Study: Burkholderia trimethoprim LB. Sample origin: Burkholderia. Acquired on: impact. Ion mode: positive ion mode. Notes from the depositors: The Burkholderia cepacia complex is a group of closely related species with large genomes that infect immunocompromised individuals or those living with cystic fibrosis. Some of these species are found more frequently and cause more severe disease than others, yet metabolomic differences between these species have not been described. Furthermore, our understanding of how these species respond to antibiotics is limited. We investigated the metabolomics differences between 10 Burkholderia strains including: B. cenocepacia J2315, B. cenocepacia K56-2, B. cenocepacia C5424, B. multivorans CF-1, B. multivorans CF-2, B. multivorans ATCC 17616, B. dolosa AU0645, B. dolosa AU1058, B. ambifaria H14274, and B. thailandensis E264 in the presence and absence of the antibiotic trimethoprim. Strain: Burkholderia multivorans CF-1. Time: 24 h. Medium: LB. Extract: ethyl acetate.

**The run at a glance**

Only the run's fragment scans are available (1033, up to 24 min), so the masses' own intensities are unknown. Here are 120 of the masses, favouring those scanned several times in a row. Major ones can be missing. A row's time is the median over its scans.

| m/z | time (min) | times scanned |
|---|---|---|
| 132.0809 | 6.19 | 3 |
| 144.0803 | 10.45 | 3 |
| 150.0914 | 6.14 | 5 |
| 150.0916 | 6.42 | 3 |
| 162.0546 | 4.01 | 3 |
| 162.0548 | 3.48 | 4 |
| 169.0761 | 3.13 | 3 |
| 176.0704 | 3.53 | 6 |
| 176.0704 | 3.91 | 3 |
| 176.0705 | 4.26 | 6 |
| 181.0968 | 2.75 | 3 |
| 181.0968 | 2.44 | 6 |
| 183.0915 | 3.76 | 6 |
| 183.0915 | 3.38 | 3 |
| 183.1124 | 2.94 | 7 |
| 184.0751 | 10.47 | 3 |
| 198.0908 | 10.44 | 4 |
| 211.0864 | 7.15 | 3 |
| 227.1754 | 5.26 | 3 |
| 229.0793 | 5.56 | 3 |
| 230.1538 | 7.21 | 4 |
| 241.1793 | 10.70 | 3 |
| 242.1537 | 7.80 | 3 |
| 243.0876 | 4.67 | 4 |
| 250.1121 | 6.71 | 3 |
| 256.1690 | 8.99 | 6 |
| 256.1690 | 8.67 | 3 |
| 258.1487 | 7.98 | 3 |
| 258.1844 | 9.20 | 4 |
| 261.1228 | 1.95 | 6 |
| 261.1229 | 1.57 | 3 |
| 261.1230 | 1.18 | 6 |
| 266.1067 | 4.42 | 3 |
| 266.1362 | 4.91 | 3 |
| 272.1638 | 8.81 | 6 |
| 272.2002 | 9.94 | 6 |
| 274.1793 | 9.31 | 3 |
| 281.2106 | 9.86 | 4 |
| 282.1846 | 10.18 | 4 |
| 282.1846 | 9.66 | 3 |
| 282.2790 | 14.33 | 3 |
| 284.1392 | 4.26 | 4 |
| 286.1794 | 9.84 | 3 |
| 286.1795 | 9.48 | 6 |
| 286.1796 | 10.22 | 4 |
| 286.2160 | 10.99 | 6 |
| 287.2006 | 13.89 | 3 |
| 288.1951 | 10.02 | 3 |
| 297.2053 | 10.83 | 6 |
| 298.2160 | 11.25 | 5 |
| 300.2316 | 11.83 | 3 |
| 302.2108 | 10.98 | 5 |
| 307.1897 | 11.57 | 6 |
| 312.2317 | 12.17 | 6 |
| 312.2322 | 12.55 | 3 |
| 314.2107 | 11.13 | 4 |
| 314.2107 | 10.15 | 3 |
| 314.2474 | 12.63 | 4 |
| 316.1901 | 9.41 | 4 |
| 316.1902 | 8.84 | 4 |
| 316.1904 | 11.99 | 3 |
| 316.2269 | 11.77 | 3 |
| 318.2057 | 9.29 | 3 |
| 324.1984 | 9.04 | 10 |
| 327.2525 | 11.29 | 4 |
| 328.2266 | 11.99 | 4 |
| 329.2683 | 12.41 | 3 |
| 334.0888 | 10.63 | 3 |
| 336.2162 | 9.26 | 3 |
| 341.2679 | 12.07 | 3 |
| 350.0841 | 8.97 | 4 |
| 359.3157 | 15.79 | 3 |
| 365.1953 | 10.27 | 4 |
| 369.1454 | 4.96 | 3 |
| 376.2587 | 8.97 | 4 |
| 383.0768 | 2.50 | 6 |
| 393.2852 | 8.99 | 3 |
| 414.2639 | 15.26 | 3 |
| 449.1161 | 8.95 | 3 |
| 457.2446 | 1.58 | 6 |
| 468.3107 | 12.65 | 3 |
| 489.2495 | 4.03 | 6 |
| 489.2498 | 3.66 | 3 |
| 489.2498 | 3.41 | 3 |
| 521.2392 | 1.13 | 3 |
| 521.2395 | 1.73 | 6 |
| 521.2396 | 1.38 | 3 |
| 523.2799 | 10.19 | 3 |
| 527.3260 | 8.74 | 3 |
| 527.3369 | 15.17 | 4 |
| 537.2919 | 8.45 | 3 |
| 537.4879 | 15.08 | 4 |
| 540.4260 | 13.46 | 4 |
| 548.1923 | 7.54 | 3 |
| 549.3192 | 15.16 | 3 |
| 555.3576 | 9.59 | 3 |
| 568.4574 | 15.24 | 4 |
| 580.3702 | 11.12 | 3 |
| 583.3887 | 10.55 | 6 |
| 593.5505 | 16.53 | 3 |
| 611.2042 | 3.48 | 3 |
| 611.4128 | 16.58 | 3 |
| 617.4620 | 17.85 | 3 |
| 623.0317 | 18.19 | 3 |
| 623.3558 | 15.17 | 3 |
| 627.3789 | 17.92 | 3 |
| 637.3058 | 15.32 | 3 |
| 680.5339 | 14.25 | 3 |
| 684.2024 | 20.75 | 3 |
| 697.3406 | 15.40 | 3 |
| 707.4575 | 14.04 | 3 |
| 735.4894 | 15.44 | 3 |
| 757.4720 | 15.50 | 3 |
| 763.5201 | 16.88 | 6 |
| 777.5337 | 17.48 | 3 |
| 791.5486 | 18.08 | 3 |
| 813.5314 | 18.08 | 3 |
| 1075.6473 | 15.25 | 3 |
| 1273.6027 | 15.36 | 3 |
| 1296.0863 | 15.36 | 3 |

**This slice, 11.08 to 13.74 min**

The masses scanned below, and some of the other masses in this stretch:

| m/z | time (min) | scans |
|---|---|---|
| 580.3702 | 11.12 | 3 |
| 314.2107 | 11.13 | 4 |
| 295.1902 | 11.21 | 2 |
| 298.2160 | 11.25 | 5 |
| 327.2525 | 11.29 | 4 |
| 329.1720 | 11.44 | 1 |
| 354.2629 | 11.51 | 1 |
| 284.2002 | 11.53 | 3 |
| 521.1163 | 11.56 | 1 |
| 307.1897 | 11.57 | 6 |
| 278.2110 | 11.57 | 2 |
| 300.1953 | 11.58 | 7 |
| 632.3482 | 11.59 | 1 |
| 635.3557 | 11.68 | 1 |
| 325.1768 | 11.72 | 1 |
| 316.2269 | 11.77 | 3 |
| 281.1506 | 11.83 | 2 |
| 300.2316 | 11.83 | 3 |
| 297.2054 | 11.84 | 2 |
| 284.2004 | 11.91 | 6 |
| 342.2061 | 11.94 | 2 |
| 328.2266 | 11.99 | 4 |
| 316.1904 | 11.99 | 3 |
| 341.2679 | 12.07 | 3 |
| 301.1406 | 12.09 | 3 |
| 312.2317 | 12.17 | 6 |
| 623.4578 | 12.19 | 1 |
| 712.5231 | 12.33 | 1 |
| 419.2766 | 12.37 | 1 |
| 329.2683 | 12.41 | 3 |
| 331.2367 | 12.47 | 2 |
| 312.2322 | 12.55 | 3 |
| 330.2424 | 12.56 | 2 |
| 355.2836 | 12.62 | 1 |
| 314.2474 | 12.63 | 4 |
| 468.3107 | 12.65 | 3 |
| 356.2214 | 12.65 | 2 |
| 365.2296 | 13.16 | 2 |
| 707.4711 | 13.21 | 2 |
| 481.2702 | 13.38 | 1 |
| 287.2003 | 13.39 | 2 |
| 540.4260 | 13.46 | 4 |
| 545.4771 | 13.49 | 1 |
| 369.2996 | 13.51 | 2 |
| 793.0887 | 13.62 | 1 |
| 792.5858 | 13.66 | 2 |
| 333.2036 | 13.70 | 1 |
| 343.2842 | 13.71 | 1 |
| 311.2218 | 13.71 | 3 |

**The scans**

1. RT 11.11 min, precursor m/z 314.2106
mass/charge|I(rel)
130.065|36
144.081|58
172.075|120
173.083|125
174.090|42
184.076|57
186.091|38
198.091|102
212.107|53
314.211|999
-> Best formula C20H27NO2 as [M+H]+; not identified further.
Peak formulas, by exact mass: m/z 130.065 C9H8N+; m/z 144.081 C10H10N+; m/z 172.075 C11H10NO+; m/z 173.083 C11H11NO+•; m/z 184.076 C12H10NO+; m/z 186.091 C12H12NO+; m/z 198.091 C13H12NO+; m/z 212.107 C14H14NO+; m/z 314.211 C20H28NO2+ precursor

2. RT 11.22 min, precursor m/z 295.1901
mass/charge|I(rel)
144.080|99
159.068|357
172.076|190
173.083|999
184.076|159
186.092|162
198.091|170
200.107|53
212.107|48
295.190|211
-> Ion formula C17H27O4+; adduct and structure open. A better scan would help confirm this. Much of the strong signal is not assigned to this ion.

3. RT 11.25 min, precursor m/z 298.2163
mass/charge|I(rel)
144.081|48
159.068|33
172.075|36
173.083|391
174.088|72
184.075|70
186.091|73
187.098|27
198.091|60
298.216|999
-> Ion C20H28NO+, likely [M+H]+ of C20H27NO; structure open. Likely class: Quinolines and derivatives.
Peak formulas, by exact mass: m/z 144.081 C10H10N+; m/z 172.075 C11H10NO+; m/z 173.083 C11H11NO+•; m/z 184.075 C12H10NO+; m/z 186.091 C12H12NO+; m/z 198.091 C13H12NO+; m/z 298.216 C20H28NO+ precursor
Structure candidates for C20H27NO [M+H]+, most likely first: 2-dec-2-enyl-3-methyl-1H-quinolin-4-one, CCCCCCCC=CCc1[nH]c2ccccc2c(=O)c1C (in silico): 0.08; 3-ethyl-2-non-2-enyl-1H-quinolin-4-one, CCCCCCC=CCc1[nH]c2ccccc2c(=O)c1CC: 0.07; 1,3-dimethyl-2-[(E)-non-2-enyl]quinolin-4-one, CCCCCCC=CCc1c(C)c(=O)c2ccccc2n1C: 0.04; other: 0.81

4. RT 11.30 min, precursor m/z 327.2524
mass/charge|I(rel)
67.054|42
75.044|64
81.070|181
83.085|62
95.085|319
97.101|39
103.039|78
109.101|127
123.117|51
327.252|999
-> Ion C19H35O4+, likely [M+H]+ of C19H34O4; structure open.
Peak formulas, by exact mass: m/z 67.054 C5H7+; m/z 75.044 C3H7O2+; m/z 81.070 C6H9+; m/z 83.085 C6H11+; m/z 95.085 C7H11+; m/z 97.101 C7H13+; m/z 103.039 C4H7O3+; m/z 109.101 C8H13+; m/z 123.117 C9H15+; m/z 327.252 C19H35O4+ precursor

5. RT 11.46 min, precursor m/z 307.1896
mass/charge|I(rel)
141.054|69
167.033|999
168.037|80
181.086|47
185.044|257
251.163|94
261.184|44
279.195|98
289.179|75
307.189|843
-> Ion formula C18H27O4+; adduct and structure open.
Peak formulas, by exact mass: m/z 141.054 C7H9O3+; m/z 167.033 C8H7O4+; m/z 181.086 C10H13O3+; m/z 251.163 C15H23O3+; m/z 261.184 C17H25O2+; m/z 279.195 C17H27O3+; m/z 289.179 C18H25O3+; m/z 307.189 C18H27O4+ precursor

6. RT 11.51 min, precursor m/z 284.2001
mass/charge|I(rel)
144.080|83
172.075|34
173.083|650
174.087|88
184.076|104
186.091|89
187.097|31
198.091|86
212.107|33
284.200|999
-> Tentatively 3-methyl-2-[(E)-non-2-enyl]-1H-quinolin-4-one, CCCCCCC=CCc1[nH]c2ccccc2c(=O)c1C (C19H25NO, [M+H]+).
Peak formulas, by exact mass: m/z 144.080 C10H10N+; m/z 172.075 C11H10NO+; m/z 173.083 C11H11NO+•; m/z 184.076 C12H10NO+; m/z 186.091 C12H12NO+; m/z 198.091 C13H12NO+; m/z 212.107 C14H14NO+; m/z 284.200 C19H26NO+ precursor
Structure candidates for C19H25NO [M+H]+, most likely first: 3-methyl-2-[(E)-non-2-enyl]-1H-quinolin-4-one, CCCCCCC=CCc1[nH]c2ccccc2c(=O)c1C: 0.62; 2-methyl-3-[(Z)-non-2-enyl]-1H-quinolin-4-one, CCCCCCC=CCc1c(C)[nH]c2ccccc2c1=O: 0.06; other: 0.32

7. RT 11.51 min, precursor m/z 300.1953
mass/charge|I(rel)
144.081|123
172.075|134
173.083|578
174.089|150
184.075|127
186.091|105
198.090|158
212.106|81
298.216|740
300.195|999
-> Ion C19H26NO2+, likely [M+H]+ of C19H25NO2; structure open.
Peak formulas, by exact mass: m/z 144.081 C10H10N+; m/z 172.075 C11H10NO+; m/z 173.083 C11H11NO+•; m/z 184.075 C12H10NO+; m/z 186.091 C12H12NO+; m/z 198.090 C13H12NO+; m/z 300.195 C19H26NO2+ precursor
Structure candidates for C19H25NO2 [M+H]+, most likely first: 1-hydroxy-3-methyl-2-[(E)-non-2-enyl]quinolin-4-one, CCCCCCC=CCc1c(C)c(=O)c2ccccc2n1O: 0.30; other: 0.70

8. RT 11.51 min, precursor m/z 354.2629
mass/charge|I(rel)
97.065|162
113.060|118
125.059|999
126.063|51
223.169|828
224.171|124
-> Ion formula C20H36NO4+; adduct and structure open.
Peak formulas, by exact mass: m/z 97.065 C6H9O+; m/z 113.060 C6H9O2+; m/z 125.059 C7H9O2+; m/z 223.169 C14H23O2+

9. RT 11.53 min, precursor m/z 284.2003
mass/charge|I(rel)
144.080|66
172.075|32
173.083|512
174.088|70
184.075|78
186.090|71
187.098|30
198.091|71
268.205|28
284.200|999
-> Tentatively 3-methyl-2-[(E)-non-2-enyl]-1H-quinolin-4-one, CCCCCCC=CCc1[nH]c2ccccc2c(=O)c1C (C19H25NO, [M+H]+).
Peak formulas, by exact mass: m/z 144.080 C10H10N+; m/z 172.075 C11H10NO+; m/z 173.083 C11H11NO+•; m/z 184.075 C12H10NO+; m/z 186.090 C12H12NO+; m/z 198.091 C13H12NO+; m/z 284.200 C19H26NO+ precursor
Structure candidates for C19H25NO [M+H]+, most likely first: 3-methyl-2-[(E)-non-2-enyl]-1H-quinolin-4-one, CCCCCCC=CCc1[nH]c2ccccc2c(=O)c1C: 0.62; 2-methyl-3-[(Z)-non-2-enyl]-1H-quinolin-4-one, CCCCCCC=CCc1c(C)[nH]c2ccccc2c1=O: 0.06; other: 0.32

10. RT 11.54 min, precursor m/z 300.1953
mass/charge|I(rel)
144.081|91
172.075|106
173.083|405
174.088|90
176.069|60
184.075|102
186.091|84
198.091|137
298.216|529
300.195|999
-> Ion C19H26NO2+, likely [M+H]+ of C19H25NO2; structure open.
Peak formulas, by exact mass: m/z 144.081 C10H10N+; m/z 172.075 C11H10NO+; m/z 173.083 C11H11NO+•; m/z 184.075 C12H10NO+; m/z 186.091 C12H12NO+; m/z 198.091 C13H12NO+; m/z 300.195 C19H26NO2+ precursor
Structure candidates for C19H25NO2 [M+H]+, most likely first: 1-hydroxy-3-methyl-2-[(E)-non-2-enyl]quinolin-4-one, CCCCCCC=CCc1c(C)c(=O)c2ccccc2n1O: 0.30; other: 0.70

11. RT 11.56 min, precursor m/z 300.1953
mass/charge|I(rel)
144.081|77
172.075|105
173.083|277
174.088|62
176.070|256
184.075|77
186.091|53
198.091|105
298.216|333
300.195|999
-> Ion C19H26NO2+, likely [M+H]+ of C19H25NO2; structure open. Likely class: Quinolines and derivatives.
Peak formulas, by exact mass: m/z 144.081 C10H10N+; m/z 172.075 C11H10NO+; m/z 173.083 C11H11NO+•; m/z 176.070 C10H10NO2+; m/z 184.075 C12H10NO+; m/z 186.091 C12H12NO+; m/z 198.091 C13H12NO+; m/z 300.195 C19H26NO2+ precursor
Structure candidates for C19H25NO2 [M+H]+, most likely first: 1-hydroxy-3-methyl-2-[(E)-non-2-enyl]quinolin-4-one, CCCCCCC=CCc1c(C)c(=O)c2ccccc2n1O: 0.30; other: 0.70

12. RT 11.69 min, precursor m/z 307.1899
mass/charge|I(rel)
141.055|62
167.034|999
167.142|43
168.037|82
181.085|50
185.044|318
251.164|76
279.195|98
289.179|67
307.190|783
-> Ion C18H27O4+, likely [M+H]+ of C18H26O4; structure open.
Peak formulas, by exact mass: m/z 141.055 C7H9O3+; m/z 167.034 C8H7O4+; m/z 167.142 C11H19O+; m/z 181.085 C10H13O3+; m/z 251.164 C15H23O3+; m/z 279.195 C17H27O3+; m/z 289.179 C18H25O3+; m/z 307.190 C18H27O4+ precursor
Structure candidates for C18H26O4 [M+H]+, most likely first: 1-(2-hydroxy-5-propanoylfuran-3-yl)-2-methyldec-2-en-1-one, CCCCCCCC=C(C)C(=O)c1cc(C(=O)CC)oc1O: 0.20; Iso-malleicyprol, CCCCCCCC=C(C)C(=O)c1cc(C2(O)CC2)oc1O: 0.17; other: 0.63

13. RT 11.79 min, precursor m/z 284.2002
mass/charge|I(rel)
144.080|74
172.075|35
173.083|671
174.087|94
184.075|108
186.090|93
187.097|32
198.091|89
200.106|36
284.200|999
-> Tentatively 3-methyl-2-[(E)-non-2-enyl]-1H-quinolin-4-one, CCCCCCC=CCc1[nH]c2ccccc2c(=O)c1C (C19H25NO, [M+H]+). Likely class: Quinolines and derivatives.
Peak formulas, by exact mass: m/z 144.080 C10H10N+; m/z 172.075 C11H10NO+; m/z 173.083 C11H11NO+•; m/z 184.075 C12H10NO+; m/z 186.090 C12H12NO+; m/z 198.091 C13H12NO+; m/z 200.106 C13H14NO+; m/z 284.200 C19H26NO+ precursor
Structure candidates for C19H25NO [M+H]+, most likely first: 3-methyl-2-[(E)-non-2-enyl]-1H-quinolin-4-one, CCCCCCC=CCc1[nH]c2ccccc2c(=O)c1C: 0.62; 2-methyl-3-[(Z)-non-2-enyl]-1H-quinolin-4-one, CCCCCCC=CCc1c(C)[nH]c2ccccc2c1=O: 0.06; other: 0.32

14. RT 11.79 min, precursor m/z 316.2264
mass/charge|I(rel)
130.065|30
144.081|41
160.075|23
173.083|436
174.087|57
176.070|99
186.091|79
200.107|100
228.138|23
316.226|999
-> Ion C20H30NO2+, likely [M+H]+ of C20H29NO2; structure open.
Peak formulas, by exact mass: m/z 130.065 C9H8N+; m/z 144.081 C10H10N+; m/z 160.075 C10H10NO+; m/z 173.083 C11H11NO+•; m/z 176.070 C10H10NO2+; m/z 186.091 C12H12NO+; m/z 200.107 C13H14NO+; m/z 228.138 C15H18NO+; m/z 316.226 C20H30NO2+ precursor
Structure candidates for C20H29NO2 [M+H]+, most likely first: 2-decyl-1-hydroxy-3-methylquinolin-4-one, CCCCCCCCCCc1c(C)c(=O)c2ccccc2n1O: 0.16; 3-decyl-1-hydroxy-2-methylquinolin-4-one, CCCCCCCCCCc1c(C)n(O)c2ccccc2c1=O: 0.07; 1-methoxy-3-methyl-2-nonylquinolin-4-one, CCCCCCCCCc1c(C)c(=O)c2ccccc2n1OC: 0.06; other: 0.71

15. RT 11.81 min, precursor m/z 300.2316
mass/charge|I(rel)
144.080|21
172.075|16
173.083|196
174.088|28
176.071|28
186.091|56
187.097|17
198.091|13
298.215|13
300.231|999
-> Ion C20H30NO+, likely [M+H]+ of C20H29NO; structure open.
Peak formulas, by exact mass: m/z 144.080 C10H10N+; m/z 172.075 C11H10NO+; m/z 173.083 C11H11NO+•; m/z 186.091 C12H12NO+; m/z 300.231 C20H30NO+ precursor
Structure candidates for C20H29NO [M+H]+, most likely first: 2-decyl-3-methyl-1H-quinolin-4-one, CCCCCCCCCCc1[nH]c2ccccc2c(=O)c1C (in silico): 0.19; 2-Undecyl-4(1H)-quinolinone, CCCCCCCCCCCc1cc(=O)c2ccccc2[nH]1: 0.04; CCCCCCCCCCc1cc(OC)c2ccccc2n1: 0.04; 2-(6,7-dimethyloctyl)-3-methyl-1H-quinolin-4-one, Cc1c(CCCCCC(C)C(C)C)[nH]c2ccccc2c1=O: 0.04; 1-methyl-2-n-decylquinolin-4(1h)-one, CCCCCCCCCCc1cc(=O)c2ccccc2n1C: 0.03; other: 0.66

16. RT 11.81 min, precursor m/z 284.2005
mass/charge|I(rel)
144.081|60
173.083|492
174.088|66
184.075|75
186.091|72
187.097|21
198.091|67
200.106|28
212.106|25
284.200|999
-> Tentatively 3-methyl-2-[(E)-non-2-enyl]-1H-quinolin-4-one, CCCCCCC=CCc1[nH]c2ccccc2c(=O)c1C (C19H25NO, [M+H]+).
Peak formulas, by exact mass: m/z 144.081 C10H10N+; m/z 173.083 C11H11NO+•; m/z 184.075 C12H10NO+; m/z 186.091 C12H12NO+; m/z 198.091 C13H12NO+; m/z 200.106 C13H14NO+; m/z 212.106 C14H14NO+; m/z 284.200 C19H26NO+ precursor
Structure candidates for C19H25NO [M+H]+, most likely first: 3-methyl-2-[(E)-non-2-enyl]-1H-quinolin-4-one, CCCCCCC=CCc1[nH]c2ccccc2c(=O)c1C: 0.62; 2-methyl-3-[(Z)-non-2-enyl]-1H-quinolin-4-one, CCCCCCC=CCc1c(C)[nH]c2ccccc2c1=O: 0.06; other: 0.32

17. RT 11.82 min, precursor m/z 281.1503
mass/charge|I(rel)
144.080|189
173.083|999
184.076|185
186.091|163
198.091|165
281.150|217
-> Small ions: 144.080 C10H10N+. Tentative formulas, best first: C14H21N2O4+, score 0.19.

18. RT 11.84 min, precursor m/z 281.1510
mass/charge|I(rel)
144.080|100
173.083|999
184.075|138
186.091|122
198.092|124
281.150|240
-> Ion formula probably C17H22NaO2+. Another ion of the same compound would help confirm this. Much of the strong signal is not assigned to this ion.

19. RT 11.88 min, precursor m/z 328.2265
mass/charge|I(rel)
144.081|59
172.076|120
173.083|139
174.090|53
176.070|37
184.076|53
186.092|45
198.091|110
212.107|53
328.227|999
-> Formula C21H29NO2 ([M+H]+), rings plus double bonds: 8. No structure assigned.
Peak formulas, by exact mass: m/z 144.081 C10H10N+; m/z 172.076 C11H10NO+; m/z 173.083 C11H11NO+•; m/z 174.090 C11H12NO+; m/z 176.070 C10H10NO2+; m/z 184.076 C12H10NO+; m/z 186.092 C12H12NO+; m/z 198.091 C13H12NO+; m/z 212.107 C14H14NO+; m/z 328.227 C21H30NO2+ precursor

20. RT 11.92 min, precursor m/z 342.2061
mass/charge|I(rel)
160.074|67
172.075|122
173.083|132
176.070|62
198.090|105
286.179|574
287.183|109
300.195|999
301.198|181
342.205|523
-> Ion formula C21H28NO3+; adduct and structure open.
Peak formulas, by exact mass: m/z 160.074 C10H10NO+; m/z 172.075 C11H10NO+; m/z 173.083 C11H11NO+•; m/z 176.070 C10H10NO2+; m/z 198.090 C13H12NO+; m/z 286.179 C18H24NO2+; m/z 300.195 C19H26NO2+; m/z 342.205 C21H28NO3+ precursor

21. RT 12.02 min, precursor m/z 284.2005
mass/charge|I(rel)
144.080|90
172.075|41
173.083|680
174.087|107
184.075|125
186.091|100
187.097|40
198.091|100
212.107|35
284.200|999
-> Tentatively 3-methyl-2-[(E)-non-2-enyl]-1H-quinolin-4-one, CCCCCCC=CCc1[nH]c2ccccc2c(=O)c1C (C19H25NO, [M+H]+). Likely class: Quinolines and derivatives.
Peak formulas, by exact mass: m/z 144.080 C10H10N+; m/z 172.075 C11H10NO+; m/z 173.083 C11H11NO+•; m/z 184.075 C12H10NO+; m/z 186.091 C12H12NO+; m/z 198.091 C13H12NO+; m/z 212.107 C14H14NO+; m/z 284.200 C19H26NO+ precursor
Structure candidates for C19H25NO [M+H]+, most likely first: 3-methyl-2-[(E)-non-2-enyl]-1H-quinolin-4-one, CCCCCCC=CCc1[nH]c2ccccc2c(=O)c1C: 0.62; 2-methyl-3-[(Z)-non-2-enyl]-1H-quinolin-4-one, CCCCCCC=CCc1c(C)[nH]c2ccccc2c1=O: 0.06; other: 0.32

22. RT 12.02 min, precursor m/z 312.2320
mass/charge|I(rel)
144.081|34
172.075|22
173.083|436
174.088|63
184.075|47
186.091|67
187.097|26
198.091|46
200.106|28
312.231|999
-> Tentatively CCCCCCCCC=CCc1[nH]c2ccccc2c(=O)c1C or a related isomer (C21H29NO, [M+H]+).
Peak formulas, by exact mass: m/z 144.081 C10H10N+; m/z 172.075 C11H10NO+; m/z 173.083 C11H11NO+•; m/z 184.075 C12H10NO+; m/z 186.091 C12H12NO+; m/z 198.091 C13H12NO+; m/z 312.231 C21H30NO+ precursor

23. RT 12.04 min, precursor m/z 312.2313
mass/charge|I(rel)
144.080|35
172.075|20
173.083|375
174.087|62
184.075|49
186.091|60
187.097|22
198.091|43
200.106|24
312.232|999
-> Tentatively CCCCCCCCC=CCc1[nH]c2ccccc2c(=O)c1C or a related isomer (C21H29NO, [M+H]+).
Peak formulas, by exact mass: m/z 144.080 C10H10N+; m/z 172.075 C11H10NO+; m/z 173.083 C11H11NO+•; m/z 184.075 C12H10NO+; m/z 186.091 C12H12NO+; m/z 198.091 C13H12NO+; m/z 200.106 C13H14NO+; m/z 312.232 C21H30NO+ precursor

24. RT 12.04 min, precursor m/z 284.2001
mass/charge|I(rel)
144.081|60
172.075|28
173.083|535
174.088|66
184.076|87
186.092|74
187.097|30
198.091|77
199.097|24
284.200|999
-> Tentatively 3-methyl-2-[(E)-non-2-enyl]-1H-quinolin-4-one, CCCCCCC=CCc1[nH]c2ccccc2c(=O)c1C (C19H25NO, [M+H]+).
Peak formulas, by exact mass: m/z 144.081 C10H10N+; m/z 172.075 C11H10NO+; m/z 173.083 C11H11NO+•; m/z 184.076 C12H10NO+; m/z 186.092 C12H12NO+; m/z 198.091 C13H12NO+; m/z 284.200 C19H26NO+ precursor
Structure candidates for C19H25NO [M+H]+, most likely first: 3-methyl-2-[(E)-non-2-enyl]-1H-quinolin-4-one, CCCCCCC=CCc1[nH]c2ccccc2c(=O)c1C: 0.62; 2-methyl-3-[(Z)-non-2-enyl]-1H-quinolin-4-one, CCCCCCC=CCc1c(C)[nH]c2ccccc2c1=O: 0.06; other: 0.32

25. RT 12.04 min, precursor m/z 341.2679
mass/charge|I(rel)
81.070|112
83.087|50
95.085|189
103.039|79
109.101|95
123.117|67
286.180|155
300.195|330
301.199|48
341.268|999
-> Ion formula C20H37O4+; adduct and structure open.

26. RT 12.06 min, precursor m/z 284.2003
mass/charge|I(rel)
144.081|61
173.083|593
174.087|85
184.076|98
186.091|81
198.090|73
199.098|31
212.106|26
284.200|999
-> Tentatively 3-methyl-2-[(E)-non-2-enyl]-1H-quinolin-4-one, CCCCCCC=CCc1[nH]c2ccccc2c(=O)c1C (C19H25NO, [M+H]+).
Peak formulas, by exact mass: m/z 144.081 C10H10N+; m/z 173.083 C11H11NO+•; m/z 184.076 C12H10NO+; m/z 186.091 C12H12NO+; m/z 198.090 C13H12NO+; m/z 212.106 C14H14NO+; m/z 284.200 C19H26NO+ precursor
Structure candidates for C19H25NO [M+H]+, most likely first: 3-methyl-2-[(E)-non-2-enyl]-1H-quinolin-4-one, CCCCCCC=CCc1[nH]c2ccccc2c(=O)c1C: 0.62; 2-methyl-3-[(Z)-non-2-enyl]-1H-quinolin-4-one, CCCCCCC=CCc1c(C)[nH]c2ccccc2c1=O: 0.06; other: 0.32

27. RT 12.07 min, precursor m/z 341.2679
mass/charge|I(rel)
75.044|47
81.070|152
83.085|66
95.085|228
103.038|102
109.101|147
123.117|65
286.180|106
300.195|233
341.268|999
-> Ion formula C20H37O4+; adduct and structure open.
Peak formulas, by exact mass: m/z 75.044 C3H7O2+; m/z 81.070 C6H9+; m/z 83.085 C6H11+; m/z 95.085 C7H11+; m/z 103.038 C4H7O3+; m/z 109.101 C8H13+; m/z 123.117 C9H15+; m/z 341.268 C20H37O4+ precursor
Structure candidates for C20H38O5 [M+H-H2O]+, most likely first: (2-formyloxy-3-hydroxypropyl) hexadecanoate, CCCCCCCCCCCCCCCC(=O)OCC(CO)OC=O: 0.07; (3-formyloxy-2-hydroxypropyl) hexadecanoate, CCCCCCCCCCCCCCCC(=O)OCC(O)COC=O: 0.03; other: 0.90

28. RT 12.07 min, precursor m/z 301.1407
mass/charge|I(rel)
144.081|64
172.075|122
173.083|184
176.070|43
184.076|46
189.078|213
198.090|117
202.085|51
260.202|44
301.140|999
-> Probably not a sample metabolite as such: calcium adduct ion, CaC10H26N2O4Na+.

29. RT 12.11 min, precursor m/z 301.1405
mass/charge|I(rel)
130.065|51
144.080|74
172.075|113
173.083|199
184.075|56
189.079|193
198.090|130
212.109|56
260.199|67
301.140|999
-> Probably not a sample metabolite as such: calcium adduct ion, CaC10H26N2O4Na+.

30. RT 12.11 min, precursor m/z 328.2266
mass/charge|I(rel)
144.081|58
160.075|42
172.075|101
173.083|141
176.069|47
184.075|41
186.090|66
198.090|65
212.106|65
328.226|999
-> Ion C21H30NO2+, likely [M+H]+ of C21H29NO2; structure open.
Peak formulas, by exact mass: m/z 144.081 C10H10N+; m/z 160.075 C10H10NO+; m/z 172.075 C11H10NO+; m/z 173.083 C11H11NO+•; m/z 198.090 C13H12NO+; m/z 212.106 C14H14NO+; m/z 328.226 C21H30NO2+ precursor
Structure candidates for C21H29NO2 [M+H]+, most likely first: 1-hydroxy-3-methyl-2-[(E)-undec-2-enyl]quinolin-4-one, CCCCCCCCC=CCc1c(C)c(=O)c2ccccc2n1O: 0.45; other: 0.55

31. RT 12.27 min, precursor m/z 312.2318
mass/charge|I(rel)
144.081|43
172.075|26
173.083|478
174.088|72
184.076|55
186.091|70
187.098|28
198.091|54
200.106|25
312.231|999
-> Tentatively CCCCCCCCC=CCc1[nH]c2ccccc2c(=O)c1C or a related isomer (C21H29NO, [M+H]+). Likely class: Quinolines and derivatives.
Peak formulas, by exact mass: m/z 144.081 C10H10N+; m/z 172.075 C11H10NO+; m/z 173.083 C11H11NO+•; m/z 184.076 C12H10NO+; m/z 186.091 C12H12NO+; m/z 198.091 C13H12NO+; m/z 200.106 C13H14NO+; m/z 312.231 C21H30NO+ precursor

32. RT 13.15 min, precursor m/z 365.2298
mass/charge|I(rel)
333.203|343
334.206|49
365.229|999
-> Ion C19H34NaO5+, likely [M+Na]+ of C19H34O5; structure open.
Peak formulas, by exact mass: m/z 333.203 C18H30NaO4+; m/z 365.229 C19H34NaO5+ precursor

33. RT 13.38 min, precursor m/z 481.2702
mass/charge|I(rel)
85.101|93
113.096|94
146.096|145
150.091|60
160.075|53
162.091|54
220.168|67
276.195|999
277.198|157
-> Ion formula probably C28H37N2O5+.
Peak formulas, by exact mass: m/z 85.101 C6H13+; m/z 113.096 C7H13O+; m/z 146.096 C10H12N+; m/z 150.091 C9H12NO+; m/z 160.075 C10H10NO+; m/z 162.091 C10H12NO+; m/z 220.168 C14H22NO+; m/z 276.195 C17H26NO2+

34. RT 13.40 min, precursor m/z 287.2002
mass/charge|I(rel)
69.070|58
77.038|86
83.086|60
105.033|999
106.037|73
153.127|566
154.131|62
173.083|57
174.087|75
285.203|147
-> Ion formula probably C19H27O2+.
Peak formulas, by exact mass: m/z 69.070 C5H9+; m/z 77.038 C6H5+; m/z 83.086 C6H11+; m/z 105.033 C7H5O+; m/z 153.127 C10H17O+

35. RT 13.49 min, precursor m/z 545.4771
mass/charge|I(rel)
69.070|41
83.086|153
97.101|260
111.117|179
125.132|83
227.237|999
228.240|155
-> Formula C32H64O6 ([M+H]+), rings plus double bonds: 1. No structure assigned.
Peak formulas, by exact mass: m/z 69.070 C5H9+; m/z 83.086 C6H11+; m/z 97.101 C7H13+; m/z 111.117 C8H15+; m/z 125.132 C9H17+; m/z 227.237 C15H31O+

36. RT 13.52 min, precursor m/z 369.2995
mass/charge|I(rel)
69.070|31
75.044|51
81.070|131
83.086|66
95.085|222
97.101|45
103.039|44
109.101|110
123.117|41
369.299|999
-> Ion formula C22H41O4+; adduct and structure open.
Peak formulas, by exact mass: m/z 69.070 C5H9+; m/z 75.044 C3H7O2+; m/z 81.070 C6H9+; m/z 83.086 C6H11+; m/z 95.085 C7H11+; m/z 97.101 C7H13+; m/z 103.039 C4H7O3+; m/z 109.101 C8H13+; m/z 123.117 C9H15+; m/z 369.299 C22H41O4+ precursor

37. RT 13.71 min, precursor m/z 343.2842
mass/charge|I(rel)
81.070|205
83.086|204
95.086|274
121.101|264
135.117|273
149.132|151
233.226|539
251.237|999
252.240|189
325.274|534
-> [M+H]+ of MG 17:1, C20H38O4.
Peak formulas, by exact mass: m/z 81.070 C6H9+; m/z 83.086 C6H11+; m/z 95.086 C7H11+; m/z 121.101 C9H13+; m/z 135.117 C10H15+; m/z 149.132 C11H17+; m/z 233.226 C17H29+; m/z 251.237 C17H31O+; m/z 325.274 C20H37O3+

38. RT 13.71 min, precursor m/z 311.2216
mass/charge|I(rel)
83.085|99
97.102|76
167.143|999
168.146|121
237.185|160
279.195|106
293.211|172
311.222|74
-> Ion formula C18H31O4+; adduct and structure open.
Peak formulas, by exact mass: m/z 83.085 C6H11+; m/z 97.102 C7H13+; m/z 167.143 C11H19O+; m/z 237.185 C15H25O2+; m/z 279.195 C17H27O3+; m/z 293.211 C18H29O3+; m/z 311.222 C18H31O4+ precursor

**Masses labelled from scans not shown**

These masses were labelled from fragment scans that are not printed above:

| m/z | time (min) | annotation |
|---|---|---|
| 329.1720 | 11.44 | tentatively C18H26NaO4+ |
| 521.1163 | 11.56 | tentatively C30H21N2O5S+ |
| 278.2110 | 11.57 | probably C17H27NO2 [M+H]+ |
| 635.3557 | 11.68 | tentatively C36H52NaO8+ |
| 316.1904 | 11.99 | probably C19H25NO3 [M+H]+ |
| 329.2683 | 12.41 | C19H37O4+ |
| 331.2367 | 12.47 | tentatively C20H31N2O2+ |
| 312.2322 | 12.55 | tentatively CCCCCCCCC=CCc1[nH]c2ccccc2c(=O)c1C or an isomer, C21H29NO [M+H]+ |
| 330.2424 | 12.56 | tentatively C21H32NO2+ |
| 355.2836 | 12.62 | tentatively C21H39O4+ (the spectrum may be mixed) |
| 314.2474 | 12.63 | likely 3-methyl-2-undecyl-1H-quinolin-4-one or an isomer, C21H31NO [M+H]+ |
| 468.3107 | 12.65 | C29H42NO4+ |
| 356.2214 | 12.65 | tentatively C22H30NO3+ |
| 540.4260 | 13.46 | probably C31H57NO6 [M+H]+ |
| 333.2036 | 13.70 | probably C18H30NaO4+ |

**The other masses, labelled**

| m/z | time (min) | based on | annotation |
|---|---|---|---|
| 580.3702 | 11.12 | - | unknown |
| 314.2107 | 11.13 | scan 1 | probably C20H27NO2 [M+H]+ |
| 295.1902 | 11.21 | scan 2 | probably C17H27O4+ (the spectrum may be mixed) |
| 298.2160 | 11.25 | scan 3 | probably C20H27NO [M+H]+ |
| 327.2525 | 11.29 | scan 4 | probably C19H34O4 [M+H]+ |
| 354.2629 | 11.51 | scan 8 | C20H36NO4+ |
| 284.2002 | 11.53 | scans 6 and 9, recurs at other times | tentatively 3-methyl-2-[(E)-non-2-enyl]-1H-quinolin-4-one, C19H25NO [M+H]+ (perhaps background, or a peak's tail) |
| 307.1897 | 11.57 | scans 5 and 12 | probably C18H26O4 [M+H]+ |
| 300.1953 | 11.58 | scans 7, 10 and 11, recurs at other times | probably C19H25NO2 [M+H]+ (perhaps background, or a peak's tail) |
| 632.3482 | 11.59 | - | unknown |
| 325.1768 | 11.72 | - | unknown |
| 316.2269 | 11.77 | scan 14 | probably C20H29NO2 [M+H]+ |
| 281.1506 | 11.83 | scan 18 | tentatively C17H22NaO2+ (the spectrum may be mixed) |
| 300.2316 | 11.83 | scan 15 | probably C20H29NO [M+H]+ |
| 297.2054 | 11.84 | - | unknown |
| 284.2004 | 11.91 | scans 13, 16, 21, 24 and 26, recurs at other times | tentatively 3-methyl-2-[(E)-non-2-enyl]-1H-quinolin-4-one, C19H25NO [M+H]+ (perhaps background, or a peak's tail) |
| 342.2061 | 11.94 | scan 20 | C21H28NO3+ |
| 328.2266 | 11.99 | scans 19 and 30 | probably C21H29NO2 [M+H]+ |
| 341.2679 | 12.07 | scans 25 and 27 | probably C20H37O4+ |
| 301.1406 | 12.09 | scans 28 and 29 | probably a calcium adduct ion |
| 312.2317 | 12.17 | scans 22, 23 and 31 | tentatively CCCCCCCCC=CCc1[nH]c2ccccc2c(=O)c1C or an isomer, C21H29NO [M+H]+ |
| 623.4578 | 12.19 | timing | probably [2M+H]+ of the molecule that gives 312.2317 (tentatively CCCCCCCCC=CCc1[nH]c2ccccc2c(=O)c1C or an isomer) |
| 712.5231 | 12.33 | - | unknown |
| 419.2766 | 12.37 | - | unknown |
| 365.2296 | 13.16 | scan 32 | probably C19H34O5 [M+Na]+ |
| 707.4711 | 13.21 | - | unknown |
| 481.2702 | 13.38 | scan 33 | tentatively C28H37N2O5+ |
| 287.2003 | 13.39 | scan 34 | tentatively C19H27O2+ |
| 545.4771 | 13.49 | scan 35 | probably C32H64O6 [M+H]+ |
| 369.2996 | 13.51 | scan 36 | C22H41O4+ |
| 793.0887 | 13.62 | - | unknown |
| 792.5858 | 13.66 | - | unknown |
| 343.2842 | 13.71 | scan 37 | MG 17:1, C20H38O4 [M+H]+ |
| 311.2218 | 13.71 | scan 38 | C18H31O4+ |

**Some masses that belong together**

- At 12.17 min, 2 masses probably come from one molecule, tentatively CCCCCCCCC=CCc1[nH]c2ccccc2c(=O)c1C or an isomer (C21H29NO): 312.2317 [M+H]+ and 623.4578 [2M+H]+.